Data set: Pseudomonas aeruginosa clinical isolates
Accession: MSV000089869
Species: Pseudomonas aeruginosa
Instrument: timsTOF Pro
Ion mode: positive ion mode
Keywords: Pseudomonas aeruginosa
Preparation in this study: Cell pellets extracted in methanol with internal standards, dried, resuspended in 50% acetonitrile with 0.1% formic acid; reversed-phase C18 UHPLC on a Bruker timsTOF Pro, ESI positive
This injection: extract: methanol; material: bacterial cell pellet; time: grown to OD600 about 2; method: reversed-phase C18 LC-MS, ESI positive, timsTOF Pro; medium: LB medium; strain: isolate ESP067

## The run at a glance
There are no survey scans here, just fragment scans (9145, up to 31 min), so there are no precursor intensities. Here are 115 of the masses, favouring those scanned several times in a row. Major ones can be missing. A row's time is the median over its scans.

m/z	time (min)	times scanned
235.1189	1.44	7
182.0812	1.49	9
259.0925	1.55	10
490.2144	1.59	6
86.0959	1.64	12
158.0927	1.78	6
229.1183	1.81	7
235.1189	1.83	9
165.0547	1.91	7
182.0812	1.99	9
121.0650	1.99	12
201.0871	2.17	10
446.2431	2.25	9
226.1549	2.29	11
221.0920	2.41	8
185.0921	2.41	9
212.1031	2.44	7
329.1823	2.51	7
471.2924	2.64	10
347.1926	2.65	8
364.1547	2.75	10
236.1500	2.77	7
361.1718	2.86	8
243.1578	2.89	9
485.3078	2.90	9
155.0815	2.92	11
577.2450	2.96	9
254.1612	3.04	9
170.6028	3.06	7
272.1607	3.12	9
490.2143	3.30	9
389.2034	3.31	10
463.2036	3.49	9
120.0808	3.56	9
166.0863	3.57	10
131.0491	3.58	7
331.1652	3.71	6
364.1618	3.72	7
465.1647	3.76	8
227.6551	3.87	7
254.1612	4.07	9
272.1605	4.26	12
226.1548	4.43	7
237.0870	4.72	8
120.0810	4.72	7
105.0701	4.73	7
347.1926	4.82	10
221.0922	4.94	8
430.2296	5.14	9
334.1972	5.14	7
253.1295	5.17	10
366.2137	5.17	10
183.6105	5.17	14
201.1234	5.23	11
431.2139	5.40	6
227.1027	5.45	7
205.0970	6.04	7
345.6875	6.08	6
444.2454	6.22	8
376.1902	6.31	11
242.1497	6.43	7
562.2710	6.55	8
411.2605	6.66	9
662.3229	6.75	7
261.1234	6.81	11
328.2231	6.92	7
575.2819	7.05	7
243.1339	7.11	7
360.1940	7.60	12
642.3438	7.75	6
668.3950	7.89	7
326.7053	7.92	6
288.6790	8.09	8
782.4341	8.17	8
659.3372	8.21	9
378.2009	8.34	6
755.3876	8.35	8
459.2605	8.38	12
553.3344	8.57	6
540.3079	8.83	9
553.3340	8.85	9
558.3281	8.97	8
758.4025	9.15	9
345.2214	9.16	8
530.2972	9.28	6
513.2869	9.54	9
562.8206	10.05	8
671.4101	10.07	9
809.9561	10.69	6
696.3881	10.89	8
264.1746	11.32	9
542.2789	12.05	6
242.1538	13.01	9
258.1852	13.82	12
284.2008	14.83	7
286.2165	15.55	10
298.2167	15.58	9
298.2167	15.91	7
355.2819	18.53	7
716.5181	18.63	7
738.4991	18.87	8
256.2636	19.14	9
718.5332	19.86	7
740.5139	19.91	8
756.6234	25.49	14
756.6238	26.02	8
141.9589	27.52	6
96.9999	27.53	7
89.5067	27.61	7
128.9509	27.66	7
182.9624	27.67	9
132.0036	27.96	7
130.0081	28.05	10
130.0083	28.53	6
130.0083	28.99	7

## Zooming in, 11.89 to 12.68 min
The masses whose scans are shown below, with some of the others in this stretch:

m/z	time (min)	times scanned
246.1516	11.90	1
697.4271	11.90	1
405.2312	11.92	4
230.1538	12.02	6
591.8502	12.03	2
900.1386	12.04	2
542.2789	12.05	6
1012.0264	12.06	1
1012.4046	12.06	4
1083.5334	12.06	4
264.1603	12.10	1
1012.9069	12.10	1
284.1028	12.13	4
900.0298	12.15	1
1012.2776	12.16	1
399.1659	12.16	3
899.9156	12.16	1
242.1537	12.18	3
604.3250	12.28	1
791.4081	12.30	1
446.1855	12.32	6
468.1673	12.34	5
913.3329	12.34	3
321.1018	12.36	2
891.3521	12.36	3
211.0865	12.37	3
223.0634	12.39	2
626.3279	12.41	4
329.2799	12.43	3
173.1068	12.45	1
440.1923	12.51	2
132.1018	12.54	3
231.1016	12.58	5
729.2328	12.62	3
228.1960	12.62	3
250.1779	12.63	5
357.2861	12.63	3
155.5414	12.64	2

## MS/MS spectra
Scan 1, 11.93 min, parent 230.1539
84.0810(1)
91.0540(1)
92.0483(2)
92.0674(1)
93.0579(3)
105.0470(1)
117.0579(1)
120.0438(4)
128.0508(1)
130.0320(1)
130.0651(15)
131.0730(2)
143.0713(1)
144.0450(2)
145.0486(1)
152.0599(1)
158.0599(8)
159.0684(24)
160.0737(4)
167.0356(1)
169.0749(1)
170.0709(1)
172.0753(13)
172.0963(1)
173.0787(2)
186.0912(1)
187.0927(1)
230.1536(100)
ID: C15H20NO+; most likely C15H19NO as [M+H]+. No structure assigned. (p = 0.97).
Annotated peaks: 84.0810 C5H10N+; 91.0540 C7H7+; 93.0579 C6H7N+•; 120.0438 C7H6NO+; 130.0651 C9H8N+; 131.0730 C9H9N+•; 144.0450 C9H6NO+; 158.0599 C10H8NO+; 159.0684 C10H9NO+•; 172.0753 C11H10NO+; 186.0912 C12H12NO+; 230.1536 C15H20NO+ (precursor)
Possible structures for C15H19NO [M+H]+ (probability): 2-hexyl-1H-quinolin-4-one, CCCCCCc1cc(=O)c2ccccc2[nH]1 (in silico) (0.19); 2-(2,3-dimethylbutyl)quinoline-4-one, CC(C)C(C)Cc1cc(=O)c2ccccc2[nH]1 (0.05); 2-(4-methylpentan-2-yl)-1H-quinolin-4-one, CC(C)CC(C)c1cc(=O)c2ccccc2[nH]1 (0.04); none of these (0.72)

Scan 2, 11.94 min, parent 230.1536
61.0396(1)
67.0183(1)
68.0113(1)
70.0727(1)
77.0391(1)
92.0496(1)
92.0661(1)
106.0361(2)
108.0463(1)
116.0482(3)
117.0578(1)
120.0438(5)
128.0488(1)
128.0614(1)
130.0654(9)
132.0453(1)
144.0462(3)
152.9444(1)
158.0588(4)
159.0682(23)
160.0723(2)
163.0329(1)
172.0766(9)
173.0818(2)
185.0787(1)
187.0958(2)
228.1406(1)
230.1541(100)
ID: C15H20NO+; most likely C15H19NO as [M+H]+. No structure assigned. (p = 0.97).
Annotated peaks: 77.0391 C6H5+; 92.0496 C6H6N+; 120.0438 C7H6NO+; 130.0654 C9H8N+; 159.0682 C10H9NO+•; 172.0766 C11H10NO+; 230.1541 C15H20NO+ (precursor)
Possible structures for C15H19NO [M+H]+ (probability): 2-hexyl-1H-quinolin-4-one, CCCCCCc1cc(=O)c2ccccc2[nH]1 (in silico) (0.19); 2-(2,3-dimethylbutyl)quinoline-4-one, CC(C)C(C)Cc1cc(=O)c2ccccc2[nH]1 (0.05); 2-(4-methylpentan-2-yl)-1H-quinolin-4-one, CC(C)CC(C)c1cc(=O)c2ccccc2[nH]1 (0.04); none of these (0.72)

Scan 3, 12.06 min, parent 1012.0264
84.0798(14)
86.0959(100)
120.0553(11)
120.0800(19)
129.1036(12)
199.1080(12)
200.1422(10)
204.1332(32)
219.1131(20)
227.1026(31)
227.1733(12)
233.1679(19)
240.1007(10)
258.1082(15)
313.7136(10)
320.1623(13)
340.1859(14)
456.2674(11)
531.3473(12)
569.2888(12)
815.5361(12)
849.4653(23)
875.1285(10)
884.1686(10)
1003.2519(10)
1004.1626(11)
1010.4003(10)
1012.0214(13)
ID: By mass alone: 120.0553 C6H6N3+, 86.0959 C5H12N+. No formula scored well. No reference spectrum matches.

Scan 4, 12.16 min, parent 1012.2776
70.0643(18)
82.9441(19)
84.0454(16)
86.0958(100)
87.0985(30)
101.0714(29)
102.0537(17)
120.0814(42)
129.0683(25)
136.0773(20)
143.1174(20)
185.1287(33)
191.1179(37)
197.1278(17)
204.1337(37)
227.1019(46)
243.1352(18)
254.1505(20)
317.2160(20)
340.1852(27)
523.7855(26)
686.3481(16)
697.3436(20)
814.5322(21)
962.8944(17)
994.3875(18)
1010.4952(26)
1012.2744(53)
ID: By mass alone: 120.0814 C8H10N+, 101.0714 C4H9N2O+, 86.0958 C5H12N+. No formula scored well. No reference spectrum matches.

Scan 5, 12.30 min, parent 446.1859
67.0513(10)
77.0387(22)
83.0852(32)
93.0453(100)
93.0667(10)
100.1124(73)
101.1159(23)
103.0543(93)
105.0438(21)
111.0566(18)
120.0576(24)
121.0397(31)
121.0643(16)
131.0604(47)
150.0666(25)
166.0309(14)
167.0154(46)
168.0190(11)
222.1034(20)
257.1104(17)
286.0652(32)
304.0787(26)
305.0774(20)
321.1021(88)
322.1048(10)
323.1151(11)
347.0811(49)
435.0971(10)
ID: C21H28N5O4S+; most likely C21H27N5O4S as [M+H]+. No structure assigned. (p = 0.96). Likely class: Benzene and substituted derivatives.
Annotated peaks: 77.0387 C6H5+; 83.0852 C6H11+; 93.0453 C5H5N2+; 93.0667 C2H9N2O2+; 100.1124 C6H14N+; 103.0543 C8H7+; 105.0438 C6H5N2+; 120.0576 C8H8O+•; 121.0397 C6H5N2O+; 121.0643 C8H9O+; 131.0604 C8H7N2+; 150.0666 C7H8N3O+; 166.0309 C6H6N4S+•; 167.0154 C8H7O2S+; 257.1104 C15H17N2S+; 286.0652 C14H12N3O2S+; 304.0787 C19H14NOS+; 321.1021 C14H17N4O3S+; 347.0811 C15H15N4O4S+

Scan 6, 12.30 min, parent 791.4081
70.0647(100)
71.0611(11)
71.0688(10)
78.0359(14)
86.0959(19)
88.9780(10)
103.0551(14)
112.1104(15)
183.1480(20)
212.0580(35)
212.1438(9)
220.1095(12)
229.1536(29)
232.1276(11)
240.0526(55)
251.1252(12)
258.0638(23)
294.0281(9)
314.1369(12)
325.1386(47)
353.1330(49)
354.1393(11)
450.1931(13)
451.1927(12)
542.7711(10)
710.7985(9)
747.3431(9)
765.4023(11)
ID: By mass alone: 86.0959 C5H12N+, 70.0647 C4H8N+. No formula scored well. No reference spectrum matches.

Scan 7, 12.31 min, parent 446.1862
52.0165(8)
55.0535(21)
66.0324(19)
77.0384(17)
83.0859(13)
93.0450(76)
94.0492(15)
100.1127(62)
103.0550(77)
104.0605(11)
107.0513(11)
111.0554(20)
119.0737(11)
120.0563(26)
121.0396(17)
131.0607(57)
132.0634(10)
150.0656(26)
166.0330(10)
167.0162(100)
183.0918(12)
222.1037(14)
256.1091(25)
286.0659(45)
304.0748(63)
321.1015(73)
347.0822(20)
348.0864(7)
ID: C21H28N5O4S+; most likely C21H27N5O4S as [M+H]+. No structure assigned. (p = 0.98).
Annotated peaks: 55.0535 C4H7+; 77.0384 C6H5+; 83.0859 C6H11+; 93.0450 C5H5N2+; 100.1127 C6H14N+; 103.0550 C8H7+; 111.0554 C5H7N2O+; 119.0737 C8H9N+•; 120.0563 C6H6N3+; 121.0396 C6H5N2O+; 131.0607 C8H7N2+; 150.0656 C7H8N3O+; 166.0330 C8H8NOS+; 167.0162 C8H7O2S+; 256.1091 C14H14N3O2+; 286.0659 C16H14O3S+•; 304.0748 C14H14N3O3S+; 321.1015 C14H17N4O3S+; 347.0822 C15H15N4O4S+

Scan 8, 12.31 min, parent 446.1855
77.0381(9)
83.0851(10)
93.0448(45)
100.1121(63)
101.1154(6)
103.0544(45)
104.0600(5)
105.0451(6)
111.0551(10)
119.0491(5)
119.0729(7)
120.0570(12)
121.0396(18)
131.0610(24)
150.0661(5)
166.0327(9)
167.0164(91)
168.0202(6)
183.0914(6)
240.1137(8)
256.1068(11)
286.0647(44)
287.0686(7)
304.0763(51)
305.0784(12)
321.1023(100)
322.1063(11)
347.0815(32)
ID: C21H28N5O4S+; most likely C21H27N5O4S as [M+H]+. No structure assigned. (p = 1.00).
Annotated peaks: 77.0381 C6H5+; 83.0851 C6H11+; 93.0448 C5H5N2+; 100.1121 C6H14N+; 103.0544 C8H7+; 105.0451 C6H5N2+; 111.0551 C5H7N2O+; 119.0491 C8H7O+; 120.0570 C8H8O+•; 121.0396 C6H5N2O+; 131.0610 C8H7N2+; 150.0661 C7H8N3O+; 166.0327 C8H8NOS+; 167.0164 C8H7O2S+; 240.1137 C14H14N3O+; 256.1068 C6H18N5O4S+; 286.0647 C14H12N3O2S+; 321.1023 C14H17N4O3S+; 347.0815 C15H15N4O4S+

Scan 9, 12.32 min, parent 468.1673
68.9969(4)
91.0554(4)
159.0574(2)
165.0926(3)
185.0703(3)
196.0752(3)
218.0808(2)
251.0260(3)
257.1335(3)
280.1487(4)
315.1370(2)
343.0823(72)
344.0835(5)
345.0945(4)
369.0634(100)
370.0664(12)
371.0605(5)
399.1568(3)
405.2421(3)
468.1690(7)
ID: Comes out with scan 5, and the two masses fit one molecule, C21H27N5O4S, as [M+H]+ there and [M+Na]+ here. The ion is then C21H27N5NaO4S+.
Annotated peaks: 343.0823 C14H16N4NaO3S+; 369.0634 C15H14N4NaO4S+; 468.1690 C21H27N5NaO4S+ (precursor)

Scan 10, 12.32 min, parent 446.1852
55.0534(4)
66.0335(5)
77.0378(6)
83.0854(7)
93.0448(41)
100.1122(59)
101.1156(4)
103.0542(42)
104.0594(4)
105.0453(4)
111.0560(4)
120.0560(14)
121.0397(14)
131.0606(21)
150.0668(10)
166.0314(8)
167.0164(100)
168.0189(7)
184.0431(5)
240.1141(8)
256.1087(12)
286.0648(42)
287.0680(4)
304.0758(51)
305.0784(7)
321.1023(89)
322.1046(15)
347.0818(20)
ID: C21H28N5O4S+; most likely C21H27N5O4S as [M+H]+. No structure assigned. (p = 1.00). Likely class: Benzene and substituted derivatives.
Annotated peaks: 66.0335 C4H4N+; 77.0378 C6H5+; 83.0854 C6H11+; 93.0448 C5H5N2+; 100.1122 C6H14N+; 103.0542 C8H7+; 105.0453 C6H5N2+; 111.0560 C5H7N2O+; 120.0560 C6H6N3+; 121.0397 C6H5N2O+; 131.0606 C8H7N2+; 150.0668 C7H8N3O+; 166.0314 C8H8NOS+; 167.0164 C8H7O2S+; 184.0431 C8H10NO2S+; 256.1087 C14H14N3O2+; 286.0648 C14H12N3O2S+; 304.0758 C14H14N3O3S+; 321.1023 C14H17N4O3S+; 347.0818 C15H15N4O4S+

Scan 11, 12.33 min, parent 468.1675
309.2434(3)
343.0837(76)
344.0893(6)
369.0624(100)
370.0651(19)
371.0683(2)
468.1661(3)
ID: Elutes with scan 5, and together they fit one molecule, C21H27N5O4S, as [M+H]+ there and [M+Na]+ here. That would make the ion C21H27N5NaO4S+.
Annotated peaks: 343.0837 C14H16N4NaO3S+; 369.0624 C15H14N4NaO4S+; 468.1661 C21H27N5NaO4S+ (precursor)

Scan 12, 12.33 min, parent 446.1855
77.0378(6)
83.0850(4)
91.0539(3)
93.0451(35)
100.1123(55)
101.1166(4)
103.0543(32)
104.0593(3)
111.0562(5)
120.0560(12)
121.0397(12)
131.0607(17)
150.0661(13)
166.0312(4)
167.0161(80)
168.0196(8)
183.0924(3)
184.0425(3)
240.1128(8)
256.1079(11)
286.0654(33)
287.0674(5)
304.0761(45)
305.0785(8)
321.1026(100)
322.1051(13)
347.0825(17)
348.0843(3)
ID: C21H28N5O4S+; most likely C21H27N5O4S as [M+H]+. No structure assigned. (p = 1.00).
Annotated peaks: 77.0378 C6H5+; 83.0850 C6H11+; 93.0451 C5H5N2+; 100.1123 C6H14N+; 103.0543 C8H7+; 111.0562 C5H7N2O+; 120.0560 C6H6N3+; 121.0397 C6H5N2O+; 131.0607 C8H7N2+; 150.0661 C7H8N3O+; 167.0161 C8H7O2S+; 286.0654 C14H12N3O2S+; 304.0761 C14H14N3O3S+; 321.1026 C14H17N4O3S+; 347.0825 C15H15N4O4S+

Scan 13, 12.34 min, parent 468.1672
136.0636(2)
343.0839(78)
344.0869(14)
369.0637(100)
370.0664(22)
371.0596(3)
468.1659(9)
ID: Appears at about the same time as scan 5, and together they fit one molecule, C21H27N5O4S, as [M+H]+ there and [M+Na]+ here. That would make the ion C21H27N5NaO4S+.
Annotated peaks: 343.0839 C14H16N4NaO3S+; 369.0637 C15H14N4NaO4S+; 468.1659 C21H27N5NaO4S+ (precursor)

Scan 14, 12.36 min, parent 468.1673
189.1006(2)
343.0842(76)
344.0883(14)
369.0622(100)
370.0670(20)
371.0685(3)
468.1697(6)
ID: Comes out with scan 5, and the two masses fit one molecule, C21H27N5O4S, as [M+H]+ there and [M+Na]+ here. The ion is then C21H27N5NaO4S+.
Annotated peaks: 343.0842 C14H16N4NaO3S+; 369.0622 C15H14N4NaO4S+; 468.1697 C21H27N5NaO4S+ (precursor)

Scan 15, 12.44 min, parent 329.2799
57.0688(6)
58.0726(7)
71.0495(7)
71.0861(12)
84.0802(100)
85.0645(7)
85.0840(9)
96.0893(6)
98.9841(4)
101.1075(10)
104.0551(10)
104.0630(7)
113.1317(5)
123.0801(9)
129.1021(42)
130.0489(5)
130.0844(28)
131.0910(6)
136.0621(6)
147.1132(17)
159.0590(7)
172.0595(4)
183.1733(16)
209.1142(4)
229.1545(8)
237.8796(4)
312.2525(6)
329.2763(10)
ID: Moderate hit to Lys-C12:0, C(CN)CCC(NC(=O)CCCCCCCCCCC)C(=O)O; C18H36N2O3 as [M+H]+. The formula is firmer than the structure. Alternative with the same formula: Lauroyl Lysine.
Annotated peaks: 71.0861 C5H11+; 84.0802 C5H10N+; 101.1075 C5H13N2+; 129.1021 C6H13N2O+; 147.1132 C6H15N2O2+; 312.2525 C18H34NO3+; 329.2763 C18H37N2O3+ (precursor)

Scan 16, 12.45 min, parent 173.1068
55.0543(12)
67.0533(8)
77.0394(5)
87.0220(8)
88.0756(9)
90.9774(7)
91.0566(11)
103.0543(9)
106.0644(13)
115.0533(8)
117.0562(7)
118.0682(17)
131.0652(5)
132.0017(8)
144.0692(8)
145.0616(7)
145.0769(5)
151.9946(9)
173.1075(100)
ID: Tentative composition C11H13N2+.

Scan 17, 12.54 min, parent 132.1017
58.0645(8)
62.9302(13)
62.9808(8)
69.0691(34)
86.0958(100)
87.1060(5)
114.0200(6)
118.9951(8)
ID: C6H14NO2+; most likely C6H13NO2 as [M+H]+. No structure assigned. (p = 0.96).
Annotated peaks: 58.0645 C3H8N+; 69.0691 C5H9+; 86.0958 C5H12N+
Possible structures for C6H13NO2 [M+H]+ (probability): Isoleucine, CCC(C)C(N)C(=O)O (0.18); none of these (0.82)

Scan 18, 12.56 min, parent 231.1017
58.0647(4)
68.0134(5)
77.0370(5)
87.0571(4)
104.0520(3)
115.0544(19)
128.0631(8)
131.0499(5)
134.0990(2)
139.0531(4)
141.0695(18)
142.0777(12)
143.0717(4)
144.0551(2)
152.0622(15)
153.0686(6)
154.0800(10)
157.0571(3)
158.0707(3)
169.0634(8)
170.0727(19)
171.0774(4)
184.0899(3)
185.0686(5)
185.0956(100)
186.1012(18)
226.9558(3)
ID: C14H15O3+; most likely C14H14O3 as [M+H]+. No structure assigned. (p = 0.98).
Annotated peaks: 115.0544 C9H7+; 131.0499 C9H7O+; 141.0695 C11H9+; 142.0777 C11H10+•; 152.0622 C12H8+•; 170.0727 C12H10O+•; 185.0956 C13H13O+

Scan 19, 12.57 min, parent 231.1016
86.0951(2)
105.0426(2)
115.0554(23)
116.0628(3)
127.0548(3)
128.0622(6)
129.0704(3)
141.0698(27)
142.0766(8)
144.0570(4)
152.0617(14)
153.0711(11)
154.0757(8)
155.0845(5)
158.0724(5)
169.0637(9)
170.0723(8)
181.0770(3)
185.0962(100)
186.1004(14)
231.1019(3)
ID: C14H15O3+; most likely C14H14O3 as [M+H]+. No structure assigned. (p = 0.99).
Annotated peaks: 141.0698 C11H9+; 152.0617 C12H8+•; 185.0962 C13H13O+; 231.1019 C14H15O3+ (precursor)

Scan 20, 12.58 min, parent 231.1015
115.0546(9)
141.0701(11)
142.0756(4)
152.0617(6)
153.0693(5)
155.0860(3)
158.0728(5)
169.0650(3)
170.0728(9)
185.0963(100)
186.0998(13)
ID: C14H15O3+; most likely C14H14O3 as [M+H]+. No structure assigned. (p = 1.00).
Annotated peaks: 115.0546 C9H7+; 141.0701 C11H9+; 153.0693 C12H9+; 185.0963 C13H13O+

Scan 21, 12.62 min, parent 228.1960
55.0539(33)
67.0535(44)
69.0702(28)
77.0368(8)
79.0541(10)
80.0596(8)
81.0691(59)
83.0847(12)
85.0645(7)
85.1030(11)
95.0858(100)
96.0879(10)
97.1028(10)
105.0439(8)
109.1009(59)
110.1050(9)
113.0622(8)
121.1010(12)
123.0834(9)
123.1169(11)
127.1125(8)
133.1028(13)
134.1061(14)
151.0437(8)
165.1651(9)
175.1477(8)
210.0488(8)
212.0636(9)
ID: Composition C13H26NO2+; not identified further. (p = 1.00).
Annotated peaks: 55.0539 C4H7+; 67.0535 C5H7+; 69.0702 C5H9+; 79.0541 C6H7+; 81.0691 C6H9+; 83.0847 C6H11+; 85.0645 C5H9O+; 95.0858 C7H11+; 109.1009 C8H13+; 121.1010 C9H13+; 123.1169 C9H15+; 127.1125 C8H15O+; 175.1477 C13H19+

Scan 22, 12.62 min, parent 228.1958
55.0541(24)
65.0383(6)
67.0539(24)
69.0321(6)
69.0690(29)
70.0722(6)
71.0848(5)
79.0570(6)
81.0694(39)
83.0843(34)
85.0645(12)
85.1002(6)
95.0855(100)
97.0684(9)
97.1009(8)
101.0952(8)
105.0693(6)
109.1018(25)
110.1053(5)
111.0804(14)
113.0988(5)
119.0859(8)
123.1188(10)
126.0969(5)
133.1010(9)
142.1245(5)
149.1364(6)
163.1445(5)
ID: Composition C13H26NO2+; not identified further. (p = 1.00).
Annotated peaks: 55.0541 C4H7+; 65.0383 C5H5+; 67.0539 C5H7+; 69.0690 C5H9+; 71.0848 C5H11+; 81.0694 C6H9+; 85.0645 C5H9O+; 95.0855 C7H11+; 97.1009 C7H13+; 101.0952 C6H13O+; 105.0693 C8H9+; 109.1018 C8H13+; 111.0804 C7H11O+; 119.0859 C9H11+; 133.1010 C10H13+

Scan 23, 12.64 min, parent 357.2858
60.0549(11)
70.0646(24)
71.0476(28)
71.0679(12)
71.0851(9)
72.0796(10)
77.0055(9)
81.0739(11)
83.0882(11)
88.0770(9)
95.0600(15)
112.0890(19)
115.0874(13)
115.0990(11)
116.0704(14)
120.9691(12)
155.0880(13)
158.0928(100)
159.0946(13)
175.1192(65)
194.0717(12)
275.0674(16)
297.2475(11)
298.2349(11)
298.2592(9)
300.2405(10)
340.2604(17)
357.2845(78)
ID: [M+H]+ of C18H36N4O3. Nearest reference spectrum Arg-C12:0, CCCCCCCCCCCC(=O)NC(CCCNC(=N)N)C(=O)O; the fit is partial, so an isomer is as likely. Chain, branch and double-bond positions are not determined.
Annotated peaks: 70.0646 C4H8N+; 71.0851 C5H11+; 95.0600 C5H7N2+; 115.0874 C5H11N2O+; 116.0704 C5H10NO2+; 158.0928 C6H12N3O2+; 175.1192 C6H15N4O2+; 340.2604 C18H34N3O3+; 357.2845 C18H37N4O3+ (precursor)

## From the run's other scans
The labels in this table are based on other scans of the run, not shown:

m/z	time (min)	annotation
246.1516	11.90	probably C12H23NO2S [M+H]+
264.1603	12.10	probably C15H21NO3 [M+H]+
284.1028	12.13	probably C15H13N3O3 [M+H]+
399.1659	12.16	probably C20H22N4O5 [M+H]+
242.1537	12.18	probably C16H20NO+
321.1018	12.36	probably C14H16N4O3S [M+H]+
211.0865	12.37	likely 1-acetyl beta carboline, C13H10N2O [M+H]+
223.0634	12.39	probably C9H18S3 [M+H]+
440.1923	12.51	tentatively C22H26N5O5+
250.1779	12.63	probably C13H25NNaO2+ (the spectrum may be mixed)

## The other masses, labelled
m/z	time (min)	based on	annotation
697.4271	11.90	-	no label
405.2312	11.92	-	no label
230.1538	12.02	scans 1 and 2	probably C15H19NO [M+H]+
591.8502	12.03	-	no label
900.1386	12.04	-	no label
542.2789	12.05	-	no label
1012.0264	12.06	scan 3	no label
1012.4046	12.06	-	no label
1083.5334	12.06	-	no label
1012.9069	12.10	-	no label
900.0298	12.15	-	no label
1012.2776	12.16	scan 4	no label
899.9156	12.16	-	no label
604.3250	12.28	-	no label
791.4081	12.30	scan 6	no label
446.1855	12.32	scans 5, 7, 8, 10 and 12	probably C21H27N5O4S [M+H]+
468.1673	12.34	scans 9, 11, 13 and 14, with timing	probably [M+Na]+ of the molecule that gives 446.1855 (C21H27N5O4S)
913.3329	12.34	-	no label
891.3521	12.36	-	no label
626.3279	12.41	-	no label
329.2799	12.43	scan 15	tentatively Lys-C12:0 or an isomer, C18H36N2O3 [M+H]+
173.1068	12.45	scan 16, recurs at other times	tentatively C11H13N2+ (perhaps background, or a peak's tail)
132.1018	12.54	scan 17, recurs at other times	probably C6H13NO2 [M+H]+ (perhaps background, or a peak's tail)
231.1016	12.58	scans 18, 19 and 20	probably C14H14O3 [M+H]+
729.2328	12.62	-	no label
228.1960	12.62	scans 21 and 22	C13H26NO2+
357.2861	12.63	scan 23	tentatively Arg-C12:0 or an isomer, C18H36N4O3 [M+H]+
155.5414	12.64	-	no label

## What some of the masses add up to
- At 12.32 min, 2 masses probably come from one molecule, C21H27N5O4S: 446.1855 [M+H]+ and 468.1673 [M+Na]+.